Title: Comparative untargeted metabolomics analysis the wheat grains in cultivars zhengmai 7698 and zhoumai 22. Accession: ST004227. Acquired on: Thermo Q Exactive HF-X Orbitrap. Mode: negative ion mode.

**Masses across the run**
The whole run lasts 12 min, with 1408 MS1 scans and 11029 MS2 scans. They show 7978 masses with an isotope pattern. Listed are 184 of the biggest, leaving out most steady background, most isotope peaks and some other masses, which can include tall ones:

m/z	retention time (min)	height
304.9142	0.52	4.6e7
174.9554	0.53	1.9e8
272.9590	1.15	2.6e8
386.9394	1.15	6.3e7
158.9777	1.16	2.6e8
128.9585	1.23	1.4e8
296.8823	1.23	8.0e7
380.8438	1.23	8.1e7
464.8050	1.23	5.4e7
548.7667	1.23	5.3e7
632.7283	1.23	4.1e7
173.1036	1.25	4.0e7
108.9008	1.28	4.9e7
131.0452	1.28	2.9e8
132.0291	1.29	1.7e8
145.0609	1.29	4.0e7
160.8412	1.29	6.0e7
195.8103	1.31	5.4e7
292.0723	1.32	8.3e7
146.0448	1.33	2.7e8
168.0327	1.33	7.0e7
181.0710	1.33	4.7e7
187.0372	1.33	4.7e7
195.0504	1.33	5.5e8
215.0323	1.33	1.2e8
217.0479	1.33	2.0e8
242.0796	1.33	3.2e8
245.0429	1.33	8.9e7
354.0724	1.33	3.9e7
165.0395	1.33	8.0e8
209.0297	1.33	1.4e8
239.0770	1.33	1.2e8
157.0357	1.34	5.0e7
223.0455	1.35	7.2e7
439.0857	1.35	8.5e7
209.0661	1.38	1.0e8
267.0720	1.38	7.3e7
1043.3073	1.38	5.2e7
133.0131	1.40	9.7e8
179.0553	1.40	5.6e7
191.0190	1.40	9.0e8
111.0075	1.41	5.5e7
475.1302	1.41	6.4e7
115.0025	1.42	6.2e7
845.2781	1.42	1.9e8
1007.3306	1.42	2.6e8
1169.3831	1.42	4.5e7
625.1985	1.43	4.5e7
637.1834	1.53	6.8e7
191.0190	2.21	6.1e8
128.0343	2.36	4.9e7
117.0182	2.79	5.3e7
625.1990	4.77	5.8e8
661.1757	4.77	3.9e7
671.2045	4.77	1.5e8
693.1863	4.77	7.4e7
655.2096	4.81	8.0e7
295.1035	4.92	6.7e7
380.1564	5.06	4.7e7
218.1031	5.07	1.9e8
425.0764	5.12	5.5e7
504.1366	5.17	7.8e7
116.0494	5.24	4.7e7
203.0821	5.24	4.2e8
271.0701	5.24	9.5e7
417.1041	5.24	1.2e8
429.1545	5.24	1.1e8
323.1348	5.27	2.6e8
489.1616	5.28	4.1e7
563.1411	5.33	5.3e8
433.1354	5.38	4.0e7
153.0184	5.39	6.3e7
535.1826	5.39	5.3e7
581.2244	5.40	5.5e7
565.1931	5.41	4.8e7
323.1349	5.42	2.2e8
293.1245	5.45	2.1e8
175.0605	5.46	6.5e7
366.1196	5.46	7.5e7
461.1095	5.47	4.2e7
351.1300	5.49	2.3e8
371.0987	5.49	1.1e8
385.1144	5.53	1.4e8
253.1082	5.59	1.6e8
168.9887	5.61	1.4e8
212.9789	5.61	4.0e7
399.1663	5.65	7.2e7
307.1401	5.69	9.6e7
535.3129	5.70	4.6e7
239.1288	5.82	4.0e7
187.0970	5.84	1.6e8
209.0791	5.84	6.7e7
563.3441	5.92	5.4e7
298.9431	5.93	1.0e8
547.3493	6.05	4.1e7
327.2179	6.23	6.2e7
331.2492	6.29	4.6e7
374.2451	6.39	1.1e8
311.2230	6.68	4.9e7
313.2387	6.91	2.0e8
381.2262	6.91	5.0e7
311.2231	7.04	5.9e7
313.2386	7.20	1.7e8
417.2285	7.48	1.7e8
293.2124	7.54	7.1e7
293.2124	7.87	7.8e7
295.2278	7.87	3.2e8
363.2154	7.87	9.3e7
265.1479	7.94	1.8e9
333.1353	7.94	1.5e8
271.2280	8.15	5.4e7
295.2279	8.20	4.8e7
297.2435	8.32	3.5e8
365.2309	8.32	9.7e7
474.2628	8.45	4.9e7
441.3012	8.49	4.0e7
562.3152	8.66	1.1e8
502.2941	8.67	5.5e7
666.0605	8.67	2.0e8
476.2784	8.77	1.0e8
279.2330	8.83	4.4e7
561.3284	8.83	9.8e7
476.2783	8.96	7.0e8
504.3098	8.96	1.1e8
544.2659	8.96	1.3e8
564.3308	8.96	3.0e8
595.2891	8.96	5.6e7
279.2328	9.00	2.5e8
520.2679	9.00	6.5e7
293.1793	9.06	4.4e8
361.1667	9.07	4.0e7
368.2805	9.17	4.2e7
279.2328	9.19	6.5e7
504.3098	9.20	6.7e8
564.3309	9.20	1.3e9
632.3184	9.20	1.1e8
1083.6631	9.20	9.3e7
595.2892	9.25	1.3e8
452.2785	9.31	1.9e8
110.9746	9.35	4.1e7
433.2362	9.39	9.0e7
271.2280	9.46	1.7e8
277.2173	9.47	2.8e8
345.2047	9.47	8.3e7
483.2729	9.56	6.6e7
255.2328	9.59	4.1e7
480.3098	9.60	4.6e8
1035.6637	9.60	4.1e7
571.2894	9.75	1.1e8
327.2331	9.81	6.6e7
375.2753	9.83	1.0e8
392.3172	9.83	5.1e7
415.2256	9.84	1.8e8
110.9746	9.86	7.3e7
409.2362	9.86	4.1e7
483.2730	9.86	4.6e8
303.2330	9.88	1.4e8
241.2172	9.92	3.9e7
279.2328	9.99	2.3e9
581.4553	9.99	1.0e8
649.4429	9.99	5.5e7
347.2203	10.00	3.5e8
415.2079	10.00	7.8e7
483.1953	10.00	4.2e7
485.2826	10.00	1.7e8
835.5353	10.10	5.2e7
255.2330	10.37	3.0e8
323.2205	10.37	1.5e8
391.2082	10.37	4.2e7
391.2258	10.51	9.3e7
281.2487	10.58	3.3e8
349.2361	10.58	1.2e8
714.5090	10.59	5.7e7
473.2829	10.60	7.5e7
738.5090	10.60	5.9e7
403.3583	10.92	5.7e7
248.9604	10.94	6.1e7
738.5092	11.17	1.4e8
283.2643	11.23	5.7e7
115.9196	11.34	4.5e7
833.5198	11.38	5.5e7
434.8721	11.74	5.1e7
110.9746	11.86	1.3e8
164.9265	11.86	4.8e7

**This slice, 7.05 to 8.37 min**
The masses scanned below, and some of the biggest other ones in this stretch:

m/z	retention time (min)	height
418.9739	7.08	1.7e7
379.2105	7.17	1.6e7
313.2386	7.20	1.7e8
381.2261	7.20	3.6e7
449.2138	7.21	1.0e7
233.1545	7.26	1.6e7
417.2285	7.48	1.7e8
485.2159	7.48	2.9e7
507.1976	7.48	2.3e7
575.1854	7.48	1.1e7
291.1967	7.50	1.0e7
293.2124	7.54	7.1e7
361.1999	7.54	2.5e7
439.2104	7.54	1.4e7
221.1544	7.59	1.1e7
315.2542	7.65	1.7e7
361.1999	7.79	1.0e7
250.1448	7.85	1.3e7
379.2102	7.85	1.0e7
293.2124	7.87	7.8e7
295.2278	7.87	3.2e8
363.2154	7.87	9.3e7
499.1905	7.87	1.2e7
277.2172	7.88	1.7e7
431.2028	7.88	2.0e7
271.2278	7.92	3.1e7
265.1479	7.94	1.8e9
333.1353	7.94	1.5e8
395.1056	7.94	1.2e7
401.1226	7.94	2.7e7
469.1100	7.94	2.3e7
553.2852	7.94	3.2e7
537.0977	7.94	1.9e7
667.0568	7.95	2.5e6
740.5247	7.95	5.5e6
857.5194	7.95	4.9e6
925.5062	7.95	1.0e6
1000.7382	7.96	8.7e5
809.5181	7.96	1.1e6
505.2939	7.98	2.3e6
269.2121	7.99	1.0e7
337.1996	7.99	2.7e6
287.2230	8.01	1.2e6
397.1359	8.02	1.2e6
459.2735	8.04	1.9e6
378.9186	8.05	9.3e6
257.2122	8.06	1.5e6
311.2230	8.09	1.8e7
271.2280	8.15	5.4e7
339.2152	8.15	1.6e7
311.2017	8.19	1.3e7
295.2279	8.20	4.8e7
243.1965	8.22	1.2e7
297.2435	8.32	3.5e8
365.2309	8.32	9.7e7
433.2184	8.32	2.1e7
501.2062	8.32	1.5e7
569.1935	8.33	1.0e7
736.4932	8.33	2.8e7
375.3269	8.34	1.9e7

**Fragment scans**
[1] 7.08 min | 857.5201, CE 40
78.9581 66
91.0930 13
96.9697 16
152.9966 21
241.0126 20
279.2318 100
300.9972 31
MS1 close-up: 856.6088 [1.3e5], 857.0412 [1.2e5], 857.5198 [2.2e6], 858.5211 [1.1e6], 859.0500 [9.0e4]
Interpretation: C45H78O13P-; most likely C45H79O13P as [M-H]-. No structure assigned. (p = 0.96). Class: Glycerophospholipids.
Peak formulas, by exact mass: m/z 279.2318 C18H31O2-; m/z 96.9697 H2O4P-; m/z 78.9581 O3P-

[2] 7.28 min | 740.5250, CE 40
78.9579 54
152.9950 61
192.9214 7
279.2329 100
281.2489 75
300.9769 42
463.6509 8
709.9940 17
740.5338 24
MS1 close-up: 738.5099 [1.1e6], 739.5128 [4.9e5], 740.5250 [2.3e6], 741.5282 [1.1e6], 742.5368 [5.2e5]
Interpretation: Composition C41H75NO8P-; not identified further.

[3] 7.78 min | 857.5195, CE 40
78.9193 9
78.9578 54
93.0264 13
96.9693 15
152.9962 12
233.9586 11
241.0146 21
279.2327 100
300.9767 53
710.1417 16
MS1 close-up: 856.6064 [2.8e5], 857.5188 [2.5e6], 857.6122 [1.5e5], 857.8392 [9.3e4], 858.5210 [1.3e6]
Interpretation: Tentative composition C45H78O13P-. This scan alone may not settle the call.

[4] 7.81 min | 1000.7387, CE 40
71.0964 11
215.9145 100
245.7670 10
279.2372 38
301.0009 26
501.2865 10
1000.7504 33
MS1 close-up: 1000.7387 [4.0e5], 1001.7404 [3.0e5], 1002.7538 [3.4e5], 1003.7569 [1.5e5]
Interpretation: Tentative composition C59H103NO9P-. This scan alone may not settle the call. Some main peaks are unassigned, so the spectrum may be mixed.

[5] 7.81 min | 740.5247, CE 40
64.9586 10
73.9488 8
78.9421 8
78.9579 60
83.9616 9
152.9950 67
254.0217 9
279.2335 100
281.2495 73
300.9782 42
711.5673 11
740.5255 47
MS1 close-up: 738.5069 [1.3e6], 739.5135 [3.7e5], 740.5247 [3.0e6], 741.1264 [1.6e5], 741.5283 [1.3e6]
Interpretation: Composition C41H75NO8P-; not identified further.

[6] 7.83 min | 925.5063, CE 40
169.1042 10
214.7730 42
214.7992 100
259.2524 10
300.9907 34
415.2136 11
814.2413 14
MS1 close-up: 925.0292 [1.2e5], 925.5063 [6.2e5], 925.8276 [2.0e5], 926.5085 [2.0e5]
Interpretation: This mass peaks at the same time as that of scan 1, and together they fit one molecule, C45H79O13P, as [M-H]- there and [M-H+HCOONa]- here. That would make the ion C46H79NaO15P-.

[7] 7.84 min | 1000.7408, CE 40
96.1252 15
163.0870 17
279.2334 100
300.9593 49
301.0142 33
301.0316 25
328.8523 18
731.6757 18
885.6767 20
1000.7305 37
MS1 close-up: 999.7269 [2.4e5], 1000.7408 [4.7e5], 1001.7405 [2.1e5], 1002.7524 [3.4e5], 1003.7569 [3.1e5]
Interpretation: Tentative composition C59H103NO9P-. This scan alone may not settle the call.

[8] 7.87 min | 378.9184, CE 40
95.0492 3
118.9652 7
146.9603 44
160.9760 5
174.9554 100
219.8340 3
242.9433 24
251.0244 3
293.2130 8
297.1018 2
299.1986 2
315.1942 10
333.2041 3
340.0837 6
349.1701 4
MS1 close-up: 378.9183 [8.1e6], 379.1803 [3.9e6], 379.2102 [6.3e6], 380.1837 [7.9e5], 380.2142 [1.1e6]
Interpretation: Likely inorganic or metal-containing ion. (p = 0.80) The spectrum may be mixed.

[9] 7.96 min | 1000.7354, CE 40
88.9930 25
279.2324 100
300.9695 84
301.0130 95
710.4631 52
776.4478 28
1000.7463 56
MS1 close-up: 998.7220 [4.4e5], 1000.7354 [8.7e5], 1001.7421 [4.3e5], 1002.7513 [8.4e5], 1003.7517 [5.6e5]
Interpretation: Tentative composition C59H103NO9P-.

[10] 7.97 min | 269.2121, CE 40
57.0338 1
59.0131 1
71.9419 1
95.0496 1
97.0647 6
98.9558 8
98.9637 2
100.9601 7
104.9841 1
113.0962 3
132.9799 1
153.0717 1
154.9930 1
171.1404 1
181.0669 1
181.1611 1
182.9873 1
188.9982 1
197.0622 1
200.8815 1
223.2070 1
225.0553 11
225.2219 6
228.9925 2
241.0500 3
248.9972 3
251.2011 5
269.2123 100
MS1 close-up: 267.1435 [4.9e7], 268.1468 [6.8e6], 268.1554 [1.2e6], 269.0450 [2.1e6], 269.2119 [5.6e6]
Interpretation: No annotation.

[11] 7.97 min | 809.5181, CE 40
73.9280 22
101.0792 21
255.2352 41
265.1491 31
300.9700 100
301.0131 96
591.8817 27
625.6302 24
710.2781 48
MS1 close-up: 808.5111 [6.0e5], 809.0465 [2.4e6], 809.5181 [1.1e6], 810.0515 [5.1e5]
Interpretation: Tentative composition C41H78O13P-. Some main peaks are unassigned, so the spectrum may be mixed. The spectrum may be mixed.

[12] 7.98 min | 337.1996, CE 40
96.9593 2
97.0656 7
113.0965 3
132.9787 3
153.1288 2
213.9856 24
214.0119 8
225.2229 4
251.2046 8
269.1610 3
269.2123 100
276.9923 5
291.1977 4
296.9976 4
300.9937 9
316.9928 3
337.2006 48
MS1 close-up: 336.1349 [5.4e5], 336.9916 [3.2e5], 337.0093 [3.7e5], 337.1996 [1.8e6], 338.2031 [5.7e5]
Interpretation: Tentative composition C17H30NaO5-. Another ion of the same compound would help confirm this.

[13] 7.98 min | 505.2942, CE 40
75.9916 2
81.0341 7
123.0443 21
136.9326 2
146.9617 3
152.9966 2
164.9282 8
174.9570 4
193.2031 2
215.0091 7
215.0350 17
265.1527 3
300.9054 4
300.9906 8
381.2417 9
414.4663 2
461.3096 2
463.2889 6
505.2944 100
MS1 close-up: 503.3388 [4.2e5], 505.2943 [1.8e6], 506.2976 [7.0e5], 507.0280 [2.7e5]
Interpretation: No annotation.

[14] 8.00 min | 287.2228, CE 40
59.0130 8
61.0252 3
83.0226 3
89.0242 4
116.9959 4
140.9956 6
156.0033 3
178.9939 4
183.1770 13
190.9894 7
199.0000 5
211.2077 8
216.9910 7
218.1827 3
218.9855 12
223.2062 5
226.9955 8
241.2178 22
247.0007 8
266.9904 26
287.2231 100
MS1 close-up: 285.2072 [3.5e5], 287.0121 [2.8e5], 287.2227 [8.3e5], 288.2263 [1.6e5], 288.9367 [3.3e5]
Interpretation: Mass differences fit CH2O2 + H2O to 223.2062.

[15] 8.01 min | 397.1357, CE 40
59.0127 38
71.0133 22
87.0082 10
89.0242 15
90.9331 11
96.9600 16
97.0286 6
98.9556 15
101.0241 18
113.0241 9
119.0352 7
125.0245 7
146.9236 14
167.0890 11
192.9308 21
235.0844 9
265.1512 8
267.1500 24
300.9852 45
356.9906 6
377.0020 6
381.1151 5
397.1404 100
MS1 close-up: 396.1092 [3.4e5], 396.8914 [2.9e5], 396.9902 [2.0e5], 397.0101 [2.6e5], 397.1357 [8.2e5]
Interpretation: Unknown.

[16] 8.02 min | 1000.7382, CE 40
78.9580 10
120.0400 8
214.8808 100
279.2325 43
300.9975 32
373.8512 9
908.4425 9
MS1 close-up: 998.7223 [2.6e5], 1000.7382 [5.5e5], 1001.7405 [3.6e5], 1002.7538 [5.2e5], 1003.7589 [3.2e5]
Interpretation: Tentative composition C59H103NO9P-.

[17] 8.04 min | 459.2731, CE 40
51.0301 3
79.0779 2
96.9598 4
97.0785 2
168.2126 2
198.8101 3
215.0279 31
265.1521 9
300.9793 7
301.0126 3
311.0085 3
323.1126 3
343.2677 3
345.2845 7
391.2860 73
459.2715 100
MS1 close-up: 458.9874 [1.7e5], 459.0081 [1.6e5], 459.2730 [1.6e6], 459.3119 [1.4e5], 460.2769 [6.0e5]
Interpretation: Tentative composition C25H40NaO6-. Another ion of the same compound would help confirm this.

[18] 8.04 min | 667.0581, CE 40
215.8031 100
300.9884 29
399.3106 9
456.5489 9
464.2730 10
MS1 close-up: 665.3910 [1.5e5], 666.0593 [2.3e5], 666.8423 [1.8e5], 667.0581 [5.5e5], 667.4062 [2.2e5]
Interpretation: Tentative composition C30H19O18-. Some main peaks are unassigned, so the spectrum may be mixed.

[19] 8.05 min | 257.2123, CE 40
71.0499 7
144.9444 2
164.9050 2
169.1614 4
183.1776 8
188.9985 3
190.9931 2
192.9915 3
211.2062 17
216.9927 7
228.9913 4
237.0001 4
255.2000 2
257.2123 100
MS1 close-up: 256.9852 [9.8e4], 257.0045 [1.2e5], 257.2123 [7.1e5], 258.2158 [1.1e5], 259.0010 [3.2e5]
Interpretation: Mass differences fit CH2O2 to 211.2062.

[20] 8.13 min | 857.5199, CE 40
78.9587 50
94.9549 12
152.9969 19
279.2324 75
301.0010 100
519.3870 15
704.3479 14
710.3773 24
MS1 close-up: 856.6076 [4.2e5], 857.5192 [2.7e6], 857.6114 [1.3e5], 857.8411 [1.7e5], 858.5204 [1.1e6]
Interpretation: Tentative composition C45H78O13P-.

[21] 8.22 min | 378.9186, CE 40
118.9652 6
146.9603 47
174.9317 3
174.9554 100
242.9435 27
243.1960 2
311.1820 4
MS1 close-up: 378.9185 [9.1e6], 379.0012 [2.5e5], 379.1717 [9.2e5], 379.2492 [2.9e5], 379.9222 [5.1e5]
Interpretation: Likely inorganic or metal-containing ion. (p = 0.80)

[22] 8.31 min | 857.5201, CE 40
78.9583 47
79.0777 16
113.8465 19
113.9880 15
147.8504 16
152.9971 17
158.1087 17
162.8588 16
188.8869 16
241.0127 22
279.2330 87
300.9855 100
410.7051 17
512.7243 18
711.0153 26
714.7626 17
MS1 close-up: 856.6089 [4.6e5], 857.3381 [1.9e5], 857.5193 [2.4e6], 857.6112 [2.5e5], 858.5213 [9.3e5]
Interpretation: Tentative composition C45H78O13P-.

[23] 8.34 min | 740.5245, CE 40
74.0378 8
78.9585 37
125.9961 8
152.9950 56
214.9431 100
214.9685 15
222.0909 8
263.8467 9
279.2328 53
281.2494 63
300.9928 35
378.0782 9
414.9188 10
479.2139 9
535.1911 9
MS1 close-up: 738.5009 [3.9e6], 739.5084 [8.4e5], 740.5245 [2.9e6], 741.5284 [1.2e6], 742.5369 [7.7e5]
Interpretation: Composition C41H75NO8P-; not identified further.

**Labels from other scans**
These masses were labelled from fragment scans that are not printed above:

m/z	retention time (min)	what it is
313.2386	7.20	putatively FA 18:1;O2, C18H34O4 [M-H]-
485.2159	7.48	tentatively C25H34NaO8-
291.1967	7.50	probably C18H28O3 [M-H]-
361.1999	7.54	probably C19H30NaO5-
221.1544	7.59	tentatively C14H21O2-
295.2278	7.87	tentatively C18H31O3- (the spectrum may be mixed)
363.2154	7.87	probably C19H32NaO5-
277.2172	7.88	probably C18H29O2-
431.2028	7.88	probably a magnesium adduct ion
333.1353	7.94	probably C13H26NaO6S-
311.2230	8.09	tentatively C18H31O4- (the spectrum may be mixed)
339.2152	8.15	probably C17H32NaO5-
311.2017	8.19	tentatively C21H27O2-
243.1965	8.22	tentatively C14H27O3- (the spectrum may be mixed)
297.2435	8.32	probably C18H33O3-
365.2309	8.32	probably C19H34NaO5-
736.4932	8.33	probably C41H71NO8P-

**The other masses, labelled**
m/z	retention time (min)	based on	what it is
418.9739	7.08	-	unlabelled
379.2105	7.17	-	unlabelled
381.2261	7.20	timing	probably [M-H+HCOONa]- of the molecule that gives 313.2386 (putatively FA 18:1;O2)
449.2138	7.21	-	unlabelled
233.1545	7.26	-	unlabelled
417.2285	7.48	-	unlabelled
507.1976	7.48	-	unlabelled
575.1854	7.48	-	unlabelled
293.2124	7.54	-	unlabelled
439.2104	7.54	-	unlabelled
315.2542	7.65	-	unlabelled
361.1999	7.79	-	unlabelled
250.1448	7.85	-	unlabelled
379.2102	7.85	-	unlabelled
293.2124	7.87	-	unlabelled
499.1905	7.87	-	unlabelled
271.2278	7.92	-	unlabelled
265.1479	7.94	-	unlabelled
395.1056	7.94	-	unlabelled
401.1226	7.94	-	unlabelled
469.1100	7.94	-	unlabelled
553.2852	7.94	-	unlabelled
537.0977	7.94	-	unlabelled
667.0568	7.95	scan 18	tentatively C30H19O18- (the spectrum may be mixed)
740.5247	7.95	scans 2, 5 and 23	probably C41H75NO8P-
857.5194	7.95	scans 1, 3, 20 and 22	probably C45H79O13P [M-H]-
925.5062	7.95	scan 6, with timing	probably [M-H+HCOONa]- of the molecule that gives 857.5194 (C45H79O13P)
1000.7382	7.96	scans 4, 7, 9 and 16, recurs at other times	tentatively C59H103NO9P- (the spectrum may be mixed) (perhaps background, or a peak's tail)
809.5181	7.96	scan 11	tentatively C41H78O13P- (the spectrum may be mixed)
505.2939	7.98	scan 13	unlabelled
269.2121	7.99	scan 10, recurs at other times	unlabelled (perhaps background, or a peak's tail)
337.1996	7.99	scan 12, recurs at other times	tentatively C17H30NaO5- (perhaps background, or a peak's tail)
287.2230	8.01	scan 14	unlabelled
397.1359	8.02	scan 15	unlabelled
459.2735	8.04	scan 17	tentatively C25H40NaO6-
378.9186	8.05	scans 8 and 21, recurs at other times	probably an inorganic or metal-containing ion (perhaps background, or a peak's tail)
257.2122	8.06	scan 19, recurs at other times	unlabelled (perhaps background, or a peak's tail)
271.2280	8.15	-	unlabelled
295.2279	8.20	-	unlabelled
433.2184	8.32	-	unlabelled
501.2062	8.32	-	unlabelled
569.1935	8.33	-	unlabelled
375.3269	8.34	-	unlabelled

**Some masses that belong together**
- At 7.20 min, 2 masses probably come from one molecule, putatively FA 18:1;O2 (C18H34O4): 313.2386 [M-H]- and 381.2261 [M-H+HCOONa]-.
- At 7.95 min, 2 masses probably come from one molecule, C45H79O13P: 857.5194 [M-H]- and 925.5062 [M-H+HCOONa]-.